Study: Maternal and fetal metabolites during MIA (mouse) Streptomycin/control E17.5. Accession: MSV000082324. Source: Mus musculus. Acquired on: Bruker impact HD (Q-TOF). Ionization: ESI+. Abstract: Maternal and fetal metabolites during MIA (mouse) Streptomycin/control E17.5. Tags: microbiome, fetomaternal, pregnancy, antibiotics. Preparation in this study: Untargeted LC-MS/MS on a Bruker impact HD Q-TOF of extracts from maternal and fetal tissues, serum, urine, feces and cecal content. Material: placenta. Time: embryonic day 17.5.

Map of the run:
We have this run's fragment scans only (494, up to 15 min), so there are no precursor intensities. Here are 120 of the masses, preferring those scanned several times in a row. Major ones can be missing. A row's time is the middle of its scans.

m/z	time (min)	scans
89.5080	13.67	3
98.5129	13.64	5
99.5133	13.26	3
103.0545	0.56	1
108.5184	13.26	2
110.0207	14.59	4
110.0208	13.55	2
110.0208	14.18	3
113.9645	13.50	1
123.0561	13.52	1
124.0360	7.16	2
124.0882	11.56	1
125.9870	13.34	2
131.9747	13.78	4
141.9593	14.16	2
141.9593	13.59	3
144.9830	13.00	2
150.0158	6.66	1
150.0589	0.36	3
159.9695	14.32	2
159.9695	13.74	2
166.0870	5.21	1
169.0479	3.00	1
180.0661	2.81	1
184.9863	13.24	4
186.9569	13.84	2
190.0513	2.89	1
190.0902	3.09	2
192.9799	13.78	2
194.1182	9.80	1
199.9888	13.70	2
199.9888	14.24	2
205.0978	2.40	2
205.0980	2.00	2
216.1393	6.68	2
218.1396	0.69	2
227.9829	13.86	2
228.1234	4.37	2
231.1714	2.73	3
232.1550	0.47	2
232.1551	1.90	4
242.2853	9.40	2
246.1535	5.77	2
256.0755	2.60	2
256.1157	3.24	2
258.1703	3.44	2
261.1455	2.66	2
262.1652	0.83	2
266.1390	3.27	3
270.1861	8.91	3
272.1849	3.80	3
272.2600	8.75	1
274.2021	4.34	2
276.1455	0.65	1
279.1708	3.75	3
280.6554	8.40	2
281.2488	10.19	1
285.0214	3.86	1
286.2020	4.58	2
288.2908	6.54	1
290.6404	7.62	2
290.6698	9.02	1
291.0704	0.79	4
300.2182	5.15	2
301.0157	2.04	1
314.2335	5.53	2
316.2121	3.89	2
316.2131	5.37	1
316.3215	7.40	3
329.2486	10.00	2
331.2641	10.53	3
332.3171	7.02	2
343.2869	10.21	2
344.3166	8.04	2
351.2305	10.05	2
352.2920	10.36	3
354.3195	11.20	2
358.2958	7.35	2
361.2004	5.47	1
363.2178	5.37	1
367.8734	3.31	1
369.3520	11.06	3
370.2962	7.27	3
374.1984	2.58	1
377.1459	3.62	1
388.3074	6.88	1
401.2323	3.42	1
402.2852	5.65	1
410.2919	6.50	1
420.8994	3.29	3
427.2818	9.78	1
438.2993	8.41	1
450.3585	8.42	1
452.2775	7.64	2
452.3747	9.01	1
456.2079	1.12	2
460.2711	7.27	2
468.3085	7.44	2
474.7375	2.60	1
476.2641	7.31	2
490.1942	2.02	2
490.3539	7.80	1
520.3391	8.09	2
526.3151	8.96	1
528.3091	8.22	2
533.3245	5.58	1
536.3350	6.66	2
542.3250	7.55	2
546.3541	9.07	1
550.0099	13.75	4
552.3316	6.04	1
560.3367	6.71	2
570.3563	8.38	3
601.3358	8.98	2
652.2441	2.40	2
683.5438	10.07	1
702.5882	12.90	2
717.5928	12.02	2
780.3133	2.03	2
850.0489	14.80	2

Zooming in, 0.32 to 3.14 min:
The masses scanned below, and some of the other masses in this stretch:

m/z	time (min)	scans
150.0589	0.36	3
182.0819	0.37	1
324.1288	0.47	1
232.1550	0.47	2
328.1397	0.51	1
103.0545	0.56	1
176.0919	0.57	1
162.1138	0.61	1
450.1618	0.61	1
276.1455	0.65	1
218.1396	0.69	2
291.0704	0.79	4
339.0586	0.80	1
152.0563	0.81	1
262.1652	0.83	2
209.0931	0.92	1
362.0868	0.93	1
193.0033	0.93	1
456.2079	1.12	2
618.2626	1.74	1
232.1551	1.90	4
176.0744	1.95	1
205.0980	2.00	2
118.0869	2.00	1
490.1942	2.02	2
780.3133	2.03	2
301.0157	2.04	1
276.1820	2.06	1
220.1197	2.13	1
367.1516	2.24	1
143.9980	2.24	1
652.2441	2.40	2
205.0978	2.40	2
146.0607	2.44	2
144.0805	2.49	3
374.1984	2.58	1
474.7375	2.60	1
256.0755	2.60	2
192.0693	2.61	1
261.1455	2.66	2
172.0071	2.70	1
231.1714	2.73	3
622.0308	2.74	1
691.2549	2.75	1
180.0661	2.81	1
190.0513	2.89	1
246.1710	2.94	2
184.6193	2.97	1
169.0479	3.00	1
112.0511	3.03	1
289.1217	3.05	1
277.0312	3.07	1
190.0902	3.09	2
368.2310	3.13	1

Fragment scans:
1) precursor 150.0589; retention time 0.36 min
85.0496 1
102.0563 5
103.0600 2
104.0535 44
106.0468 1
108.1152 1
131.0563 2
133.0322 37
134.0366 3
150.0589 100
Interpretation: Best structure, with high confidence: Methionine, CSCCC(N)C(=O)O (C5H11NO2S, [M+H]+). (p = 0.91). Class: Carboxylic acids and derivatives.
Ranked candidates for C5H11NO2S [M+H]+: Methionine, CSCCC(N)C(=O)O (0.91) | something else (0.09)

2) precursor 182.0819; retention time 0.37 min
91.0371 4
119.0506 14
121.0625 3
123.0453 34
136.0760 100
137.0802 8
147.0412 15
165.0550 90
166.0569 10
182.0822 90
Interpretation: Putatively Tyrosine (C9H11NO3, [M+H]+): NC(Cc1ccc(O)cc1)C(=O)O. Class: Organic acids and derivatives / Carboxylic acids and derivatives.

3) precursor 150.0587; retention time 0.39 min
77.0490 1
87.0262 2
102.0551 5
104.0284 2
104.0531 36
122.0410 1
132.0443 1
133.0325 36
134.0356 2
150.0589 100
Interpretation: Best structure, with high confidence: Methionine, CSCCC(N)C(=O)O (C5H11NO2S, [M+H]+). (p = 0.91). Class: Carboxylic acids and derivatives.
Ranked candidates for C5H11NO2S [M+H]+: Methionine, CSCCC(N)C(=O)O (0.91) | something else (0.09)

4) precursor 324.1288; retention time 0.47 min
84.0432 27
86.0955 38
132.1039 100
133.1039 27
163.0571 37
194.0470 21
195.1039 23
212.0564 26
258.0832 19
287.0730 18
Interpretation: Low-mass fragments fit 132.1039 C6H14NO2+. No confident formula. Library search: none.

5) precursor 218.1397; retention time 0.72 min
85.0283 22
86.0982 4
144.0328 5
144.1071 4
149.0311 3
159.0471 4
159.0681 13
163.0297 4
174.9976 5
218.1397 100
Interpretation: Neutral losses: C5H8O4 to 86.0982. Ion formula C10H20NO4+; adduct and structure open.

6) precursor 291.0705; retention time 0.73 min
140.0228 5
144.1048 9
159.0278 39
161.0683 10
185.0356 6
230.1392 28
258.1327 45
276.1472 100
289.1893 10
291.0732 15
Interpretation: Neutral losses: C5H8O4 to 159.0278. Best ion formula, uncertain: C10H12N4NaO5+. A better scan would help confirm this. Some main peaks are unassigned, so the spectrum may be mixed.

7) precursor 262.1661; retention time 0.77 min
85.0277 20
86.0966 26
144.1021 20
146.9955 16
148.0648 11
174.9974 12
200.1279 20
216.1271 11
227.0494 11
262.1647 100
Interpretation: Level 3: CAR 5:0;O | C12H23NO5 | [M+H]+.

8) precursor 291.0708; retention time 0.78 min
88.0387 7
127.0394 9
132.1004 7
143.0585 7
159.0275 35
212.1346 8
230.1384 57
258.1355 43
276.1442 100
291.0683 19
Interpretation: Neutral losses: C5H8O4 to 159.0275. Best ion formula, uncertain: C10H12N4NaO5+. Some main peaks are unassigned, so the spectrum may be mixed.

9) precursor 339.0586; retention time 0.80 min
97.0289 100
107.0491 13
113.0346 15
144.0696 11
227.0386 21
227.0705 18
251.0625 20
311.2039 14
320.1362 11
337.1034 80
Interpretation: Low-mass fragments fit 113.0346 C4H5N2O2+. No confident formula. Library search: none.

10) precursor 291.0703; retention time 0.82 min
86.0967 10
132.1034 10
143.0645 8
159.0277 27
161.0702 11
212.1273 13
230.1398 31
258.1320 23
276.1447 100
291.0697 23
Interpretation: Neutral losses: C5H8O4 to 159.0277. Best ion formula, uncertain: C10H12N4NaO5+. Some main peaks are unassigned, so the spectrum may be mixed.

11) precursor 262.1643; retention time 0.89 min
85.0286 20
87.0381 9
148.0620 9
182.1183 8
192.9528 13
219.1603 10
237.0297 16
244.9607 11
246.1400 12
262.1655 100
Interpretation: Neutral losses: HNCO to 219.1603. Best ion formula, uncertain: C12H24NO5+. The call may need more than this one scan.

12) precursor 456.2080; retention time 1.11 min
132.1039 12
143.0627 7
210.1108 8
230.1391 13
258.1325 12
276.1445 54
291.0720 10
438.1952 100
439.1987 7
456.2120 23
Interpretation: Neutral losses: C6H12O6 to 276.1445, C12H20O10 to 132.1039. Best ion formula, uncertain: C18H34NO12+. The call may need more than this one scan.

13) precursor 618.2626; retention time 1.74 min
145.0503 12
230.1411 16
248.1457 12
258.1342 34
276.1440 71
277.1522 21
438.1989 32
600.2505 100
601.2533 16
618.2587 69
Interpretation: Neutral losses: H2O to 600.2505, C6H12O6 to 438.1989. Likely formula C24H43NO17 ([M+H]+, ion C24H44NO17+). (p = 0.84)

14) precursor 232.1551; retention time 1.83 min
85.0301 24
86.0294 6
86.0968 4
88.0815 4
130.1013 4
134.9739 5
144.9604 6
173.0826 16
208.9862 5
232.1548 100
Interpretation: Ion formula C11H22NO4+; adduct and structure open. (p = 0.97)

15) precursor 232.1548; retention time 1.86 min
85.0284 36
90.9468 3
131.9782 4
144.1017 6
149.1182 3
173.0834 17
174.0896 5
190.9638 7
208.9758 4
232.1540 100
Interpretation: Level 3: CAR 4:0 | C11H21NO4 | [M+H]+.

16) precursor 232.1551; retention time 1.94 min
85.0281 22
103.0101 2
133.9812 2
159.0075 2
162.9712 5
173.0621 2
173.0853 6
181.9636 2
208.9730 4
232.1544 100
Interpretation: Ion formula C11H22NO4+; adduct and structure open. (p = 0.98)

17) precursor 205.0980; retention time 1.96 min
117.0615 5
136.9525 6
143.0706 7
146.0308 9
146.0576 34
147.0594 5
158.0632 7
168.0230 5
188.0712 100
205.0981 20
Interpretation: Neutral losses: NH3 to 188.0712. Likely Tryptophan, NC(Cc1c[nH]c2ccccc12)C(=O)O (C11H12N2O2, [M+H]+). (p = 0.79). Class: Indoles and derivatives. A better scan would help confirm this.
Ranked candidates for C11H12N2O2 [M+H]+: Tryptophan, NC(Cc1c[nH]c2ccccc12)C(=O)O (0.79) | something else (0.21)

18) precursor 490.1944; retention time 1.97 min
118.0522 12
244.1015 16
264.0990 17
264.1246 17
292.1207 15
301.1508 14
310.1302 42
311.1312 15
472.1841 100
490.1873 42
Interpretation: Neutral losses: H2O to 472.1841, C6H12O6 to 310.1302. Likely formula C21H31NO12 ([M+H]+, ion C21H32NO12+). A better scan would help confirm this. (p = 0.88)

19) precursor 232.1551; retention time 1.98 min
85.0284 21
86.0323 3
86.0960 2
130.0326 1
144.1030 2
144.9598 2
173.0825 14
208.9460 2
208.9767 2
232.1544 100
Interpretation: Fragments are those of a acylcarnitine. Mass fits CAR 4:0, C11H21NO4, as [M+H]+.

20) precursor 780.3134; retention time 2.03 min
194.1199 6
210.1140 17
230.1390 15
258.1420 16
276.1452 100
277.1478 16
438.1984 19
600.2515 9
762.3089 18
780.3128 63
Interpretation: Neutral losses: H2O to 762.3089. Likely formula C30H53NO22 ([M+H]+, ion C30H54NO22+). (p = 0.82) Class: Organooxygen compounds. A better scan would help confirm this.

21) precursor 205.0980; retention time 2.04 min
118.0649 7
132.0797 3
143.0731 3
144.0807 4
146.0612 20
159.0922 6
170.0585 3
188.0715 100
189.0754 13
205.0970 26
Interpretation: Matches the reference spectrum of Tryptophan. Formula C11H12N2O2, ion [M+H]+, structure NC(Cc1c[nH]c2ccccc12)C(=O)O. The isomer O=C(O)CNCc1c[nH]c2ccccc12 fits about as well.

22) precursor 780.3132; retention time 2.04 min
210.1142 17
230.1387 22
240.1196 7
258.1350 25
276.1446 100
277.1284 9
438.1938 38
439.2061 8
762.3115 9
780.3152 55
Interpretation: Likely formula C30H53NO22 ([M+H]+, ion C30H54NO22+). (p = 0.83) Class: Organooxygen compounds.

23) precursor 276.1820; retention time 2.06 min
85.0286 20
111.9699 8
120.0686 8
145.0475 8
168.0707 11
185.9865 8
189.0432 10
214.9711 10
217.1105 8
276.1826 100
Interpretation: Neutral losses: C3H9N to 217.1105. Low-mass fragments fit 85.0286 C4H5O2+. No confident formula. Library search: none.

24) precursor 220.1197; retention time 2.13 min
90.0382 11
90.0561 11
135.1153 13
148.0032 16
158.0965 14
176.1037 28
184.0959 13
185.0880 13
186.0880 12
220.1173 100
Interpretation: Ion formula C9H18NO5+; adduct and structure open. A better scan would help confirm this.

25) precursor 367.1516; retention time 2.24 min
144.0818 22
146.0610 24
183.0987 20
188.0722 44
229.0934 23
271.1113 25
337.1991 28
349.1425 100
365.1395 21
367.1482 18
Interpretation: Neutral losses: H2O to 349.1425. Best ion formula, uncertain: C17H23N2O7+. (p = 0.57).
Ranked candidates for C17H22N2O7 [M+H]+: N-(1-Deoxy-1-fructosyl)tryptophan, O=C(O)C(Cc1c[nH]c2ccccc12)NCC1(O)OC(CO)C(O)C1O (0.21) | O=C(O)C(Cc1c[nH]c2ccccc12)NCC(=O)C(O)C(O)C(O)CO (0.14) | O=C(O)C(Cc1c[nH]c2ccccc12)NCC1(O)OCC(O)C(O)C1O (0.05) | O=C(O)C(Cc1c[nH]c2ccccc12)NC1(CO)OC(CO)C(O)C1O (0.03) | something else (0.57)

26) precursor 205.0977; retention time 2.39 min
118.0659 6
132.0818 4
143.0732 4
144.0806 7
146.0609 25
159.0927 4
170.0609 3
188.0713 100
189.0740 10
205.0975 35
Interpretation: Level 2: Tryptophan | C11H12N2O2 | [M+H]+ | NC(Cc1c[nH]c2ccccc12)C(=O)O Alternative with the same formula: O=C(O)CNCc1c[nH]c2ccccc12. Compound class: Organoheterocyclic compounds / Indoles and derivatives.

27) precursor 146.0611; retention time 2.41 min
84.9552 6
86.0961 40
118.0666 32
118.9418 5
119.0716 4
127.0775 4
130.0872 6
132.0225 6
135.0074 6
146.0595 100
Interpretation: Neutral losses: CO to 118.0666. Ion formula C9H8NO+; adduct and structure open. A better scan would help confirm this.

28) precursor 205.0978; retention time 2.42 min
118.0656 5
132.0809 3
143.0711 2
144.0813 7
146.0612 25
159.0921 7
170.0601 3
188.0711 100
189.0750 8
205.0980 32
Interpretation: Putatively Tryptophan (C11H12N2O2, [M+H]+): c12ccccc1c(CC(N)C(=O)O)c[nH]2 Ambiguous: O=C(O)CNCc1c[nH]c2ccccc12 fits too.

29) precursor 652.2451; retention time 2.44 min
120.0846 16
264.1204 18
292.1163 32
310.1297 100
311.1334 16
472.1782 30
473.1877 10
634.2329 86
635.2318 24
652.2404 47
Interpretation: Likely formula C27H41NO17 ([M+H]+, ion C27H42NO17+). (p = 0.93)

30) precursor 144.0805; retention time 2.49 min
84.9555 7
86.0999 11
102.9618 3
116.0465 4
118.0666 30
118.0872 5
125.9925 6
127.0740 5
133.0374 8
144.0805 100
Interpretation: Best ion formula, uncertain: C10H10N+. A better scan would help confirm this.

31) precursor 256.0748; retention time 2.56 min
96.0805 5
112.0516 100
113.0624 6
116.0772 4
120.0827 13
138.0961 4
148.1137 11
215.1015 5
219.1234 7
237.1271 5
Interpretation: Low-mass fragments fit 148.1137 C10H14N+, 120.0827 C8H10N+. Tentative formulas, best first: C11H15NO4P+, score 0.17. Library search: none.

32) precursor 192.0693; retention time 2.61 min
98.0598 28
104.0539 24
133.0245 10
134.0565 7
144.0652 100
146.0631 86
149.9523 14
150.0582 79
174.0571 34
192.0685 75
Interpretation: Neutral losses: C2H2O to 150.0582, CH2O2 to 146.0631, CH4S to 144.0652. Likely N-acetyl-dl-methionine, CSCCC(NC(C)=O)C(=O)O (C7H13NO3S, [M+H]+). (p = 0.89). Class: Carboxylic acids and derivatives.
Ranked candidates for C7H13NO3S [M+H]+: N-acetyl-dl-methionine, CSCCC(NC(C)=O)C(=O)O (0.89) | something else (0.11)

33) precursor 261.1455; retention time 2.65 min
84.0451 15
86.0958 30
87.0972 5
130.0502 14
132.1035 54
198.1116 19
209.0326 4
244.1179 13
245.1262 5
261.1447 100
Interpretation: Neutral losses: C5H7NO3 to 132.1035. Tentatively gamma-Glutamylleucine, CC(C)CC(NC(=O)CCC(N)C(=O)O)C(=O)O or a related isomer (C11H20N2O5, [M+H]+). (p = 0.64). Class: Carboxylic acids and derivatives.
Ranked candidates for C11H20N2O5 [M+H]+: gamma-Glutamylleucine, CC(C)CC(NC(=O)CCC(N)C(=O)O)C(=O)O (0.45) | gamma-Glu-Ile, CCC(C)C(NC(=O)CCC(N)C(=O)O)C(=O)O (0.21) | 2-[[(4S)-4-amino-4-carboxybutanoyl]amino]hexanoic acid, CCCCC(NC(=O)CCC(N)C(=O)O)C(=O)O (0.04) | something else (0.30)

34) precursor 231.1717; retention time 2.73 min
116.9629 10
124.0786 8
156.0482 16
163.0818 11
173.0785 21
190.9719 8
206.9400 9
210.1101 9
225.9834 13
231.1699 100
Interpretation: No confident formula. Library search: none.

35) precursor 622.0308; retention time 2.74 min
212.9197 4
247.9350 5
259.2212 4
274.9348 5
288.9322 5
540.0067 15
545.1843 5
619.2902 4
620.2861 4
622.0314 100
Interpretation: No confident formula. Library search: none.

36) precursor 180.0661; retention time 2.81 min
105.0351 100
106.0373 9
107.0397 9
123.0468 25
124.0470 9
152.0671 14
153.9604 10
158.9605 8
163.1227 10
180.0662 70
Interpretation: Neutral losses: C2H5NO2 to 105.0351. Best ion formula, uncertain: C9H10NO3+. (p = 0.78) Class: Benzene and substituted derivatives.

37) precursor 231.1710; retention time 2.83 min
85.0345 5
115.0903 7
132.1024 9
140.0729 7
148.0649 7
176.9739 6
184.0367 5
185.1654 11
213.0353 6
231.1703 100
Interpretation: Neutral losses: CH2O2 to 185.1654. Best ion formula, uncertain: C11H23N2O3+.

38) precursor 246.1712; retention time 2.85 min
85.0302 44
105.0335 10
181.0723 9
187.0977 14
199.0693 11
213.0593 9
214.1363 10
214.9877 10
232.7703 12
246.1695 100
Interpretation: Neutral losses: C3H9N to 187.0977. Best ion formula, uncertain: C12H24NO4+.

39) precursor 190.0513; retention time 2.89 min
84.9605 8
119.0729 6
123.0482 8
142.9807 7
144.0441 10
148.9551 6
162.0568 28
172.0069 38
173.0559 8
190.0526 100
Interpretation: Neutral losses: CO to 162.0568. Best ion formula, uncertain: C10H8NO3+. A better scan would help confirm this.

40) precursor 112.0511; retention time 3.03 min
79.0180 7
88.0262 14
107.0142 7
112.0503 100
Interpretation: Best ion formula, uncertain: C4H6N3O+.

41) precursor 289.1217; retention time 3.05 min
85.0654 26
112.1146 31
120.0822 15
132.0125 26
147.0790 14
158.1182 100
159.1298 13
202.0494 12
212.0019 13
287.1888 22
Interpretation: Low-mass fragments fit 120.0822 C8H10N+. No confident formula. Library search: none.

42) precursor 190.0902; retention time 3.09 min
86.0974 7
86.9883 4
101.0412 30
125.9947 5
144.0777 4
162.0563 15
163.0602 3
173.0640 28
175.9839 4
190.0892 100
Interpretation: Neutral losses: NH3 to 173.0640. Likely formula C8H15NO2S ([M+H]+, ion C8H16NO2S+). (p = 0.81)

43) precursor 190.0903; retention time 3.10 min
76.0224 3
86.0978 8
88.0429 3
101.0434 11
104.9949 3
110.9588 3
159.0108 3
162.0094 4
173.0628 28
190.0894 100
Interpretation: Likely formula C8H15NO2S ([M+H]+, ion C8H16NO2S+). (p = 0.86)

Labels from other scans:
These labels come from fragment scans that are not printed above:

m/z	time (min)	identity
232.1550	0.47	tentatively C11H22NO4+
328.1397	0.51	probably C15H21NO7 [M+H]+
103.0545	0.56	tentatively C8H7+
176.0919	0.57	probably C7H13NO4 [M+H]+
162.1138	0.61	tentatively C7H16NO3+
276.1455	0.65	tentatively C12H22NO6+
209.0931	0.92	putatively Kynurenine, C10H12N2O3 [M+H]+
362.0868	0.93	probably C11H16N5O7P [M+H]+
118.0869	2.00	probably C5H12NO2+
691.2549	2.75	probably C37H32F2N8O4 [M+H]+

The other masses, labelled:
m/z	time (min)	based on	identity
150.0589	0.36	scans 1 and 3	Methionine, C5H11NO2S [M+H]+
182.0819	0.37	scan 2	putatively Tyrosine, C9H11NO3 [M+H]+
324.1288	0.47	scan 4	unknown
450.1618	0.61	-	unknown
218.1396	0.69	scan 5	probably C10H20NO4+
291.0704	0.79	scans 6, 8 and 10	tentatively C10H12N4NaO5+ (the spectrum may be mixed)
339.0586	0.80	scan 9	unknown
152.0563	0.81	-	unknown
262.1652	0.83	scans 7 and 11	CAR 5:0;O, C12H23NO5 [M+H]+
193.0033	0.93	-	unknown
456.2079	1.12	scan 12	tentatively C18H34NO12+
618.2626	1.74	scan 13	probably C24H43NO17 [M+H]+
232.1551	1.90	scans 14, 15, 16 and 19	CAR 4:0, C11H21NO4 [M+H]+
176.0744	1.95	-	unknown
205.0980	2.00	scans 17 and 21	likely Tryptophan, C11H12N2O2 [M+H]+
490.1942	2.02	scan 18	probably C21H31NO12 [M+H]+
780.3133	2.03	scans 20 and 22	probably C30H53NO22 [M+H]+
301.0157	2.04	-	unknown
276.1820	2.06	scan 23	unknown
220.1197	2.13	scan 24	probably C9H18NO5+
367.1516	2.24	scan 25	tentatively C17H23N2O7+
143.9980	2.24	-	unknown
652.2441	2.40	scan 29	probably C27H41NO17 [M+H]+
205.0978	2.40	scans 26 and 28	putatively Tryptophan or an isomer, C11H12N2O2 [M+H]+
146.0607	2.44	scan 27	probably C9H8NO+
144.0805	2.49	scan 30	tentatively C10H10N+
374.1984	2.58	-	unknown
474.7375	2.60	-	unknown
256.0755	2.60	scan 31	unknown
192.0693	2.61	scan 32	likely N-acetyl-dl-methionine, C7H13NO3S [M+H]+
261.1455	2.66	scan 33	tentatively gamma-Glutamylleucine or an isomer, C11H20N2O5 [M+H]+
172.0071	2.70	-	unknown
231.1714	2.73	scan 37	tentatively C11H23N2O3+
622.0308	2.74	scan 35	unknown
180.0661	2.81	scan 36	tentatively C9H10NO3+
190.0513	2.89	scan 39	tentatively C10H8NO3+
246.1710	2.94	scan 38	tentatively C12H24NO4+
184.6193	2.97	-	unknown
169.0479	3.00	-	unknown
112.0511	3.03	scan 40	tentatively C4H6N3O+
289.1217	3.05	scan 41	unknown
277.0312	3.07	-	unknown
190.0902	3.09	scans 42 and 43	probably C8H15NO2S [M+H]+
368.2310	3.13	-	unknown